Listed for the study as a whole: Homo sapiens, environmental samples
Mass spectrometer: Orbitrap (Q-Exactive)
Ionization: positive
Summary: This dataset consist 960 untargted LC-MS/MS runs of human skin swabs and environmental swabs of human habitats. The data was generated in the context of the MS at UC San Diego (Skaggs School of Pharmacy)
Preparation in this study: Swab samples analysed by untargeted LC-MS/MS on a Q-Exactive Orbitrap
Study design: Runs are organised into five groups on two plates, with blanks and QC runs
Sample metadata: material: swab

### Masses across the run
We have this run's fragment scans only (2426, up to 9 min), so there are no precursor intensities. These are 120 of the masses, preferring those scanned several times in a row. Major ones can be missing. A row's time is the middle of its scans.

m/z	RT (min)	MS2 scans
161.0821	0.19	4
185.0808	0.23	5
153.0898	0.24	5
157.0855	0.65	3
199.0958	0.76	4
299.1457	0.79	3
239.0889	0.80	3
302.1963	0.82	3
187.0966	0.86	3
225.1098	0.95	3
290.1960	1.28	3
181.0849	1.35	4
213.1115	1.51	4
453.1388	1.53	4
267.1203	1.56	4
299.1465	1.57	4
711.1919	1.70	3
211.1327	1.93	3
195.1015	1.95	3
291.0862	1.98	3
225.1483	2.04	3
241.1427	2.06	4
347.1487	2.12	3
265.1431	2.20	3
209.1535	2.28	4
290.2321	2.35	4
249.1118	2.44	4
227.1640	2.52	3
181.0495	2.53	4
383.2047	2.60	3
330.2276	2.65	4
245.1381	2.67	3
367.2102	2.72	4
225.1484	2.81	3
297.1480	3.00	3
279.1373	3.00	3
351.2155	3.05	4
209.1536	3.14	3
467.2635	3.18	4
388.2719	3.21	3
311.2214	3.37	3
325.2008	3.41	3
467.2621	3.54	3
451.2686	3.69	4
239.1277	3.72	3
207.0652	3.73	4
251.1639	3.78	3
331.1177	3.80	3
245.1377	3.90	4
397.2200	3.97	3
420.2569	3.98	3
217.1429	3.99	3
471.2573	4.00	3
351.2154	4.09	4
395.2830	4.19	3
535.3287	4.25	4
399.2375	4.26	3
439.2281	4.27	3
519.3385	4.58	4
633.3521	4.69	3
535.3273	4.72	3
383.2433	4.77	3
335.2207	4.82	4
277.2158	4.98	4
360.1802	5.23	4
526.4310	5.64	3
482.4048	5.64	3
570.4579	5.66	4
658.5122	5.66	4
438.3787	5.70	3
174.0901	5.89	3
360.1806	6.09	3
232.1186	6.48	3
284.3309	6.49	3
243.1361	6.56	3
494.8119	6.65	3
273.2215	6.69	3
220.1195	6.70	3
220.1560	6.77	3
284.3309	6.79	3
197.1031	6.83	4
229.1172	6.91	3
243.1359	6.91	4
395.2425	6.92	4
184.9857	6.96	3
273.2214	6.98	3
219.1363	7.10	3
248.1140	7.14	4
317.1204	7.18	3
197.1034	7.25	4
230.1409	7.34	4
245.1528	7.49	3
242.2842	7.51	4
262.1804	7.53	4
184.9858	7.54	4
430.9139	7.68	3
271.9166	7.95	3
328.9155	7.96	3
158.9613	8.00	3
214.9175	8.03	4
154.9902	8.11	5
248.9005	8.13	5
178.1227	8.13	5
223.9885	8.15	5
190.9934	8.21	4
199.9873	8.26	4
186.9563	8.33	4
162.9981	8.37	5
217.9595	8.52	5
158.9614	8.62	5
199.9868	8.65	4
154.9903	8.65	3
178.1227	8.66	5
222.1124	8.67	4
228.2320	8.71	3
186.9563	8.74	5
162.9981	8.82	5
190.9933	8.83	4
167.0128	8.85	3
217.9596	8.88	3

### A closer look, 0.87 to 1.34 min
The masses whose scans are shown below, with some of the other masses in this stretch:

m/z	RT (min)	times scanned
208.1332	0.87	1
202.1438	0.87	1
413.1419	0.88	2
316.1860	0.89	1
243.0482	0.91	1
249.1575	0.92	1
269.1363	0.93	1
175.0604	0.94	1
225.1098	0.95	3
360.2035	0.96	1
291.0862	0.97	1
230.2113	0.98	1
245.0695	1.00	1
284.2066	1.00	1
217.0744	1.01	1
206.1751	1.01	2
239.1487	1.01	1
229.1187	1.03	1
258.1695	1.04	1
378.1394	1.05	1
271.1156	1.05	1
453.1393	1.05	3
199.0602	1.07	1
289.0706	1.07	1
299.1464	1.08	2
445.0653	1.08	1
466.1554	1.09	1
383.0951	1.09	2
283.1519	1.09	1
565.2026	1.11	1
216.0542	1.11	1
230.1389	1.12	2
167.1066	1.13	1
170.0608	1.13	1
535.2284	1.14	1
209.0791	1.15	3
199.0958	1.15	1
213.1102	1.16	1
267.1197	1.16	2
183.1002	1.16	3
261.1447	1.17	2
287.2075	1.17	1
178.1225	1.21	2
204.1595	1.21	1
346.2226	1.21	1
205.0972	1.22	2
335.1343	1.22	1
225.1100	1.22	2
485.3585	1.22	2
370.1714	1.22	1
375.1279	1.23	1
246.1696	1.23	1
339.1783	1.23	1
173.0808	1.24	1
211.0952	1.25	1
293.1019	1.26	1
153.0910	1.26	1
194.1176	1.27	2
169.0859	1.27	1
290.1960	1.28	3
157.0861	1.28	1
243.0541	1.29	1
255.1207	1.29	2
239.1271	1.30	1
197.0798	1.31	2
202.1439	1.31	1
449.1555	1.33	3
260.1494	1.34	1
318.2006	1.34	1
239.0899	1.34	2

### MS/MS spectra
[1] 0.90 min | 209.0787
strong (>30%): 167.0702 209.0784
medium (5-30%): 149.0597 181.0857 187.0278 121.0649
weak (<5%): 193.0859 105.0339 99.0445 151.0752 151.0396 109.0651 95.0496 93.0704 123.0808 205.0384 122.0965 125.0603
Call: Best ion formula, uncertain: C9H14NaO4+. This scan alone may not settle the call. Estimated probability 0.71.
Peaks:
- 105.0339 C7H5O+
- 121.0649 C8H9O+
- 149.0597 C9H9O2+
- 167.0702 C9H11O3+
- 209.0784 precursor

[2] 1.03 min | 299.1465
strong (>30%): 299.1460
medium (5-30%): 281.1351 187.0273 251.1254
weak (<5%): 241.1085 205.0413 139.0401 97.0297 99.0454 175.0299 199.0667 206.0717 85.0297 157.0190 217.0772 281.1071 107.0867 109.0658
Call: Best ion formula, uncertain: C13H24NaO6+.

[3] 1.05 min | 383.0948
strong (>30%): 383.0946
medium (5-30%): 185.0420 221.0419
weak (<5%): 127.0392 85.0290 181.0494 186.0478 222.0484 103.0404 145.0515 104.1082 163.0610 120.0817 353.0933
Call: Likely Benzoic acid + 1O, 2MeO, O-Hex, COc1cc(C(=O)OC2OC(CO)C(O)C(O)C2O)cc(OC)c1O or a close isomer (C15H20O10, [M+Na]+). Estimated probability 0.82. Likely class: Tannins.
Peaks:
- 85.0290 C4H5O2+
- 127.0392 C6H7O3+
- 181.0494 C9H9O4+
- 185.0420 C6H10NaO5+
- 221.0419 C9H10NaO5+
- 383.0946 precursor
Possible structures for C15H20O10 [M+Na]+ (probability):
- 0.13 Benzoic acid + 1O, 2MeO, O-Hex, COc1cc(C(=O)OC2OC(CO)C(O)C(O)C2O)cc(OC)c1O
- 0.04 Glucosyringic acid, COc1cc(C(=O)O)cc(OC)c1OC1OC(CO)C(O)C(O)C1O
- 0.83 other

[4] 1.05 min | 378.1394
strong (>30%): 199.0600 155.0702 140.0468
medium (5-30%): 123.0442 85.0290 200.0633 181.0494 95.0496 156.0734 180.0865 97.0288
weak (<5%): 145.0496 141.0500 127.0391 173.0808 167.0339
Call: Appears at about the same time as scan 3, and together they fit one molecule, C15H20O10, as [M+Na]+ there and [M+NH4]+ here. Without that clue: [M+NH4]+ of C15H20O10: Glucosyringic acid, COc1cc(C(=O)O)cc(OC)c1OC1OC(CO)C(O)C(O)C1O, or an isomer much like it. Estimated probability 0.94. Likely class: Tannins.
Peaks:
- 85.0290 C4H5O2+
- 95.0496 C6H7O+
- 97.0288 C5H5O2+
- 123.0442 C7H7O2+
- 140.0468 C7H8O3+•
- 145.0496 C6H9O4+
- 155.0702 C8H11O3+
- 180.0865 C6H14NO5+
- 181.0494 C9H9O4+
- 199.0600 C9H11O5+
Possible structures for C15H20O10 [M+NH4]+ (probability):
- 0.40 Glucosyringic acid, COc1cc(C(=O)O)cc(OC)c1OC1OC(CO)C(O)C(O)C1O
- 0.12 Benzoic acid + 1O, 2MeO, O-Hex, COc1cc(C(=O)OC2OC(CO)C(O)C(O)C2O)cc(OC)c1O
- 0.48 other

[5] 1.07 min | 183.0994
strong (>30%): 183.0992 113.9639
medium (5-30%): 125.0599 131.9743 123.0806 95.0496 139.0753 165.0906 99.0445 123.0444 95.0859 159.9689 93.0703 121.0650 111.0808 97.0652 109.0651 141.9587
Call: Low-mass fragments fit 125.0599 C7H9O2+, 123.0444 C7H7O2+, 111.0808 C7H11O+, 109.0651 C7H9O+.

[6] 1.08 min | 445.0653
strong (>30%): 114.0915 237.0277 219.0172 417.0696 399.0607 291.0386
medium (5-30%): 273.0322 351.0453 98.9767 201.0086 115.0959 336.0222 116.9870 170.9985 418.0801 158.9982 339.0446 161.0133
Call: Likely iron adduct ion: FeC14H21N4O9+. Estimated probability 0.51.

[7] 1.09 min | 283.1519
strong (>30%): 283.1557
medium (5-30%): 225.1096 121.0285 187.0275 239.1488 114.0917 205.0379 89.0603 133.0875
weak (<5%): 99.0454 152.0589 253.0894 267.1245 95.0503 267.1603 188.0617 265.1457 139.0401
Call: Low-mass fragments fit 114.0917 C6H12NO+, 89.0603 C4H9O2+.

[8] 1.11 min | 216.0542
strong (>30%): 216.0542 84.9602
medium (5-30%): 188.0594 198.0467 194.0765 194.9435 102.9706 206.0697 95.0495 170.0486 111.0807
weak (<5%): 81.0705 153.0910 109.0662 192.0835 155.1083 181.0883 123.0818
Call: Mass differences fit CO to 188.0594, CH2O2 to 170.0486. Low-mass fragments fit 111.0807 C7H11O+, 95.0495 C6H7O+, 81.0705 C6H9+. Formula candidates: C6H16ClNO3P+, score 0.09.

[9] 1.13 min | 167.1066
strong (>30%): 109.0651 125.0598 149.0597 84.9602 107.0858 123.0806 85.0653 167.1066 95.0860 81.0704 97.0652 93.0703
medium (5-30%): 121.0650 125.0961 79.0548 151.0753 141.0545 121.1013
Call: Mass differences fit C3H6 to 125.0598, CH2O2 to 121.1013, C2H6O to 121.0650, C2H4O2 to 107.0858. Low-mass fragments fit 125.0598 C7H9O2+, 121.1013 C9H13+, 121.0650 C8H9O+, 109.0651 C7H9O+, 107.0858 C8H11+, 97.0652 C6H9O+, 95.0860 C7H11+, 93.0703 C7H9+, 85.0653 C5H9O+, 81.0704 C6H9+, 79.0548 C6H7+.

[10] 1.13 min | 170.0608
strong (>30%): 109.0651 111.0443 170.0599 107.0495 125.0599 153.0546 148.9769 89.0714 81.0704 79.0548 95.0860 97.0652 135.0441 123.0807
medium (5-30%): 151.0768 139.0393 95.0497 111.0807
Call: Low-mass fragments fit 95.0860 C7H11+, 89.0714 C3H9N2O+.

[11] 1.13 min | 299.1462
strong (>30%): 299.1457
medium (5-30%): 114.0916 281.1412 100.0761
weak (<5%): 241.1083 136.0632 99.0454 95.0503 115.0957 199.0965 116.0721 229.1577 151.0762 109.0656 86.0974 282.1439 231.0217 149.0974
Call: Best ion formula, uncertain: C11H19N6O4+. This scan alone may not settle the call. Estimated probability 0.75.
Peaks:
- 86.0974 C5H12N+
- 100.0761 C5H10NO+
- 109.0656 C7H9O+
- 114.0916 C6H12NO+
- 136.0632 C7H8N2O+•
- 299.1457 precursor

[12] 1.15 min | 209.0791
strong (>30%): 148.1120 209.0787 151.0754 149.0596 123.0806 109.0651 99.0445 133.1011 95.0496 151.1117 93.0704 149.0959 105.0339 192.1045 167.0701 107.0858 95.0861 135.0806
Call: C9H14NaO4+; most likely C9H14O4 as [M+Na]+. No structure assigned. This scan alone may not settle the call. Estimated probability 0.79.
Peaks:
- 93.0704 C7H9+
- 95.0496 C6H7O+
- 95.0861 C7H11+
- 99.0445 C5H7O2+
- 105.0339 C7H5O+
- 107.0858 C8H11+
- 109.0651 C7H9O+
- 149.0596 C9H9O2+
- 151.0754 C9H11O2+
- 167.0701 C9H11O3+
- 209.0787 precursor

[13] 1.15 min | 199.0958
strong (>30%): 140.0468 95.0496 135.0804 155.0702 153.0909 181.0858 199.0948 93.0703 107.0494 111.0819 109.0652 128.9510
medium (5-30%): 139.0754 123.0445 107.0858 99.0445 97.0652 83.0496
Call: C10H15O4+; most likely C10H14O4 as [M+H]+. No structure assigned. This scan alone may not settle the call. Estimated probability 0.87.
Peaks:
- 83.0496 C5H7O+
- 93.0703 C7H9+
- 95.0496 C6H7O+
- 97.0652 C6H9O+
- 99.0445 C5H7O2+
- 107.0494 C7H7O+ loss of C3H8O3
- 107.0858 C8H11+ loss of C2H4O4
- 109.0652 C7H9O+ loss of C3H6O3
- 123.0445 C7H7O2+ loss of C3H8O2
- 139.0754 C8H11O2+ loss of C2H4O2
- 140.0468 C7H8O3+•
- 153.0909 C9H13O2+ loss of CH2O2
- 155.0702 C8H11O3+ loss of C2H4O
- 181.0858 C10H13O3+ loss of H2O
- 199.0948 precursor

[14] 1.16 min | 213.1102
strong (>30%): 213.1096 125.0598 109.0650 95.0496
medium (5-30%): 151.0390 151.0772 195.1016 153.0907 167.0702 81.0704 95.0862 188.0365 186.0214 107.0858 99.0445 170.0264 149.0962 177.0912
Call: Best ion formula, uncertain: C9H18NaO4+. The call may need more than this one scan.

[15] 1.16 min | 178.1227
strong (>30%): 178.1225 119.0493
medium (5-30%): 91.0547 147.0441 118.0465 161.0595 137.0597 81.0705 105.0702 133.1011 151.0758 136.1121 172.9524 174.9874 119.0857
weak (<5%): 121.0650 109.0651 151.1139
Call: C11H16NO+; most likely C11H15NO as [M+H]+. No structure assigned. Estimated probability 0.83.
Peaks:
- 81.0705 C6H9+ loss of C5H7NO
- 91.0547 C7H7+ loss of C4H9NO
- 105.0702 C8H9+ loss of C3H7NO
- 109.0651 C7H9O+ loss of C4H7N
- 119.0493 C8H7O+ loss of C3H9N
- 119.0857 C9H11+ loss of C2H5NO
- 121.0650 C8H9O+ loss of C3H7N
- 133.1011 C10H13+ loss of CH3NO
- 136.1121 C9H14N+ loss of C2H2O
- 178.1225 precursor

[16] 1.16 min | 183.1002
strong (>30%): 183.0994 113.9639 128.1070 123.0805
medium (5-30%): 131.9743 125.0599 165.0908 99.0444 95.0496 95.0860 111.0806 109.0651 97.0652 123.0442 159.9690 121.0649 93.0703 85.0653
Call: Mass differences fit H2O to 165.0908. Low-mass fragments fit 125.0599 C7H9O2+, 123.0442 C7H7O2+, 121.0649 C8H9O+, 111.0806 C7H11O+, 109.0651 C7H9O+, 99.0444 C5H7O2+, 97.0652 C6H9O+, 95.0860 C7H11+, 95.0496 C6H7O+, 93.0703 C7H9+, 85.0653 C5H9O+.

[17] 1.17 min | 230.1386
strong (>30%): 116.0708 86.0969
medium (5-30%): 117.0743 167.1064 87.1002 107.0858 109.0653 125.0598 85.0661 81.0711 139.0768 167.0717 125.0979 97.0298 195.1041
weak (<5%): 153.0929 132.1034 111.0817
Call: Composition C11H20NO4+; not identified further. This scan alone may not settle the call. Estimated probability 0.98.
Peaks:
- 107.0858 C8H11+
- 109.0653 C7H9O+
- 125.0598 C7H9O2+
- 167.1064 C10H15O2+ loss of CH5NO2

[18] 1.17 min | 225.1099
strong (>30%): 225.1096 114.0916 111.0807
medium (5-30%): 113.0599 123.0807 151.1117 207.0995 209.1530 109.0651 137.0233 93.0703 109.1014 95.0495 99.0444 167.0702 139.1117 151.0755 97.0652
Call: Best ion formula, uncertain: C10H18NaO4+.

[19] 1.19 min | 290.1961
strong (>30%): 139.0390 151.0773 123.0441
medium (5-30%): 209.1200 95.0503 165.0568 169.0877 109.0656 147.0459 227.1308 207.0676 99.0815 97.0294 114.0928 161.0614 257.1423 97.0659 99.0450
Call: Best ion formula, uncertain: C14H28NO5+. This scan alone may not settle the call. Estimated probability 0.80.
Peaks:
- 97.0294 C5H5O2+
- 99.0450 C5H7O2+
- 109.0656 C7H9O+
- 123.0441 C7H7O2+
- 139.0390 C7H7O3+

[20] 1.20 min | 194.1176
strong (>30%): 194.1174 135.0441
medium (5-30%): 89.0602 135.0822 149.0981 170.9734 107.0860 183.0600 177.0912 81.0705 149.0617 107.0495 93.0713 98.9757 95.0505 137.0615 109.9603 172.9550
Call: Composition C11H16NO2+; not identified further.

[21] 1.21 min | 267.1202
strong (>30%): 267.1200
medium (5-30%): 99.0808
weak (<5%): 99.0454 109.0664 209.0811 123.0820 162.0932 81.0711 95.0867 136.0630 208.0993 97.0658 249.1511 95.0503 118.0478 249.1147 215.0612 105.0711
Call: Best ion formula, uncertain: C12H20NaO5+. This scan alone may not settle the call.

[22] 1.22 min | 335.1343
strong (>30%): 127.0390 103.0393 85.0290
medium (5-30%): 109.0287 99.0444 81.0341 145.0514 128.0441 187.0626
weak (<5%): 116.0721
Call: C14H23O9+; most likely C14H22O9 as [M+H]+. No structure assigned. Estimated probability 0.76.
Peaks:
- 81.0341 C5H5O+
- 85.0290 C4H5O2+
- 99.0444 C5H7O2+
- 103.0393 C4H7O3+
- 109.0287 C6H5O2+
- 127.0390 C6H7O3+

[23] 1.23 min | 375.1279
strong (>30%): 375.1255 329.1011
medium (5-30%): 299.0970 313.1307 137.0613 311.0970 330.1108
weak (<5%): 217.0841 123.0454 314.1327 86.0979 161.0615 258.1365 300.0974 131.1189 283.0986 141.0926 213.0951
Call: Best ion formula, uncertain: C14H24NaO10+. This scan alone may not settle the call.

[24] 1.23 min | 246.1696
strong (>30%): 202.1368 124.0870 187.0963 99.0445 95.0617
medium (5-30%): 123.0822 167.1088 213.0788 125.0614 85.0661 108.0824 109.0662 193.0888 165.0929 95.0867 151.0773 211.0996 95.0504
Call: Best ion formula, uncertain: C12H24NO4+.

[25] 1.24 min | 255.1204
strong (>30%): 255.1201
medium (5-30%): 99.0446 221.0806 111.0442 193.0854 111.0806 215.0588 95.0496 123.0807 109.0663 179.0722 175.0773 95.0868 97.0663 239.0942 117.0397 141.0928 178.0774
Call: Low-mass fragments fit 111.0806 C7H11O+, 99.0446 C5H7O2+.

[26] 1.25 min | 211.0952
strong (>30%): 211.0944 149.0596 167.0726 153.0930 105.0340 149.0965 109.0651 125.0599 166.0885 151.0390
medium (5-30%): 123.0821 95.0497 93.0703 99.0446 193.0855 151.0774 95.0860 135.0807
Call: Mass differences fit H2O to 193.0855. Low-mass fragments fit 149.0965 C10H13O+, 125.0599 C7H9O2+, 109.0651 C7H9O+, 99.0446 C5H7O2+, 95.0860 C7H11+, 95.0497 C6H7O+, 93.0703 C7H9+.

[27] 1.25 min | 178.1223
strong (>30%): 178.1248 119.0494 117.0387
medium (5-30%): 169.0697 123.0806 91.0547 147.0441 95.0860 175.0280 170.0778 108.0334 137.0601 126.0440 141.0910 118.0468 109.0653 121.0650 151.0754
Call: Mass differences fit C3H9N to 119.0494. Low-mass fragments fit 121.0650 C8H9O+, 109.0653 C7H9O+, 95.0860 C7H11+, 91.0547 C7H7+.

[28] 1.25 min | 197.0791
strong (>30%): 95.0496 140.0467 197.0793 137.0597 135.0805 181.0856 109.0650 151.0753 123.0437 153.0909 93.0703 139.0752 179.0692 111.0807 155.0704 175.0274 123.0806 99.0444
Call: Best ion formula, uncertain: C8H14NaO4+. This scan alone may not settle the call.

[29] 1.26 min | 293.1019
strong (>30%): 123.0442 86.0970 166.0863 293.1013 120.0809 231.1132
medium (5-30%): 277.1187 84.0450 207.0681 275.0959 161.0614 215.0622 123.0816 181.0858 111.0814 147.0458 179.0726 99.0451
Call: Low-mass fragments fit 123.0442 C7H7O2+, 120.0809 C8H10N+, 86.0970 C5H12N+, 84.0450 C4H6NO+.

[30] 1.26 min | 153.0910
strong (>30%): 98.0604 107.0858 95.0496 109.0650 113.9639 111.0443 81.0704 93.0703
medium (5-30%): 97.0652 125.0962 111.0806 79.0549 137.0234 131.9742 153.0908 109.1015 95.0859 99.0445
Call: C9H13O2+; most likely C9H12O2 as [M+H]+. No structure assigned. Estimated probability 0.74.
Peaks:
- 79.0549 C6H7+ loss of C3H6O2
- 81.0704 C6H9+ loss of C3H4O2
- 93.0703 C7H9+ loss of C2H4O2
- 95.0496 C6H7O+ loss of C3H6O
- 95.0859 C7H11+ loss of C2H2O2
- 97.0652 C6H9O+ loss of C3H4O
- 99.0445 C5H7O2+ loss of C4H6
- 107.0858 C8H11+ loss of CH2O2
- 109.0650 C7H9O+ loss of C2H4O
- 109.1015 C8H13+ loss of CO2
- 111.0443 C6H7O2+ loss of C3H6
- 111.0806 C7H11O+ loss of C2H2O
- 153.0908 precursor

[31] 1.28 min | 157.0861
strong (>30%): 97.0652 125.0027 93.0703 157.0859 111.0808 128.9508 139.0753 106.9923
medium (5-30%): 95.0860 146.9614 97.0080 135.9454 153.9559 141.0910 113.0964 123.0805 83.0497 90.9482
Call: C8H13O3+; most likely C8H12O3 as [M+H]+. No structure assigned. Estimated probability 0.90.
Peaks:
- 83.0497 C5H7O+ loss of C3H6O2
- 93.0703 C7H9+ loss of CH2O2 + H2O
- 95.0860 C7H11+ loss of CH2O3
- 97.0652 C6H9O+ loss of C2H4O2
- 111.0808 C7H11O+ loss of CH2O2
- 113.0964 C7H13O+ loss of CO2
- 139.0753 C8H11O2+ loss of H2O
- 157.0859 precursor

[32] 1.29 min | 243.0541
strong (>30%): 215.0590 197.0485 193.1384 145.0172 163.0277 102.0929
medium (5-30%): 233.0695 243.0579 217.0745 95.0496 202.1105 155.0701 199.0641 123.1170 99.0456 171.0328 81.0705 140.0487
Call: Reads as metal adduct ion. Estimated probability 0.60.

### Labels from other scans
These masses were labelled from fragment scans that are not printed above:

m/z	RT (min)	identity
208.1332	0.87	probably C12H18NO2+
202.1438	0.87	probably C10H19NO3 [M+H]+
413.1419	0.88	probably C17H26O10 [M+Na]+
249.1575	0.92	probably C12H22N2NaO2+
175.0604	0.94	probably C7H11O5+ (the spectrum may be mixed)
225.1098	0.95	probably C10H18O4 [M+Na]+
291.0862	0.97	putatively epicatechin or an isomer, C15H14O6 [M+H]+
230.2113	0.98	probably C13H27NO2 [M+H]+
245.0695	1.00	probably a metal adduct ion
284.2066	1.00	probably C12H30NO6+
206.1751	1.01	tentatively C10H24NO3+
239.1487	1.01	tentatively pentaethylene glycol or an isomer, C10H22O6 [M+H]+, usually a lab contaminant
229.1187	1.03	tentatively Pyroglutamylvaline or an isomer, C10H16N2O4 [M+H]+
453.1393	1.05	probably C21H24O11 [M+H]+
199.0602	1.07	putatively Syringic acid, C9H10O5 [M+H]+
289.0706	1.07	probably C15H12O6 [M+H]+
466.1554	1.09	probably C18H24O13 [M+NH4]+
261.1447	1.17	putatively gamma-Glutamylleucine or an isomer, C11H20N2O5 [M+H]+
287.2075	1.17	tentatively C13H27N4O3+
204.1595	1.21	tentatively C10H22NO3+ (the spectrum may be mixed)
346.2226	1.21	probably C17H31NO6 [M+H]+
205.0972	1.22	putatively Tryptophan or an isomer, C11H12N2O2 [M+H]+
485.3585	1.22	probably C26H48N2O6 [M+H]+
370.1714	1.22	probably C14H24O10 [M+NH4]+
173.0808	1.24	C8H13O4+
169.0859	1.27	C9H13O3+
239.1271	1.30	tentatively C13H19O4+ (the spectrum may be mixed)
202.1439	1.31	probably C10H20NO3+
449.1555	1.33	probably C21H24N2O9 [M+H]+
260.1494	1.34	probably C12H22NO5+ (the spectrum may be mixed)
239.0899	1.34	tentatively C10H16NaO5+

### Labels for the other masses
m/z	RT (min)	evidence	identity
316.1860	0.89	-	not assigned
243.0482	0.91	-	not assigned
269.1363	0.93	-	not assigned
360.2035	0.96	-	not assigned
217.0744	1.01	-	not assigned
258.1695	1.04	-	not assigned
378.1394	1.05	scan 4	Glucosyringic acid or an isomer, C15H20O10 [M+NH4]+
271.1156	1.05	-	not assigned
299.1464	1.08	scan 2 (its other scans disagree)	tentatively C13H24NaO6+
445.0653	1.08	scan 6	probably an iron adduct ion
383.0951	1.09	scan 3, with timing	likely Benzoic acid + 1O, 2MeO, O-Hex or an isomer, C15H20O10 [M+Na]+, though it may just be [M+Na]+ of the molecule that gives 378.1394 (Glucosyringic acid or an isomer)
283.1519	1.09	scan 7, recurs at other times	not assigned (perhaps background, or a peak's tail)
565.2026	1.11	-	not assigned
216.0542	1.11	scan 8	not assigned
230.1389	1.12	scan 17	probably C11H20NO4+
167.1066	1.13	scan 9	not assigned
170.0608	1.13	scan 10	not assigned
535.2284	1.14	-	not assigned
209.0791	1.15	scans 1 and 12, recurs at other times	probably C9H14O4 [M+Na]+ (perhaps background, or a peak's tail)
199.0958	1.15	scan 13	probably C10H14O4 [M+H]+
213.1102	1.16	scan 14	tentatively C9H18NaO4+
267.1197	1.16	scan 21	tentatively C12H20NaO5+
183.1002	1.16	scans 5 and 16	not assigned
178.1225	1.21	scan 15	probably C11H15NO [M+H]+
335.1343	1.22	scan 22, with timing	probably [M+H-H2O]+ of the molecule that gives 370.1714 (C14H24O10)
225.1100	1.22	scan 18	tentatively C10H18NaO4+
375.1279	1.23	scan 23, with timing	probably [M+Na]+ of the molecule that gives 370.1714 (C14H24O10)
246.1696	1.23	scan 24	tentatively C12H24NO4+
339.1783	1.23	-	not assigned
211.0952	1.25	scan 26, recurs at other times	not assigned (perhaps background, or a peak's tail)
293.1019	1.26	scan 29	not assigned
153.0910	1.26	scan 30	probably C9H12O2 [M+H]+
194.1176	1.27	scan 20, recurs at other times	probably C11H16NO2+ (perhaps background, or a peak's tail)
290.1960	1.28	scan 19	tentatively C14H28NO5+
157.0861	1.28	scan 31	probably C8H12O3 [M+H]+
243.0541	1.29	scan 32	probably a metal adduct ion
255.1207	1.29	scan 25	not assigned
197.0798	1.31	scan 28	tentatively C8H14NaO4+
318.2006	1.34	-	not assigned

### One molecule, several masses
- At 1.22 min, 3 masses probably come from one molecule, C14H24O10: 370.1714 [M+NH4]+, 375.1279 [M+Na]+ and 335.1343 [M+H-H2O]+.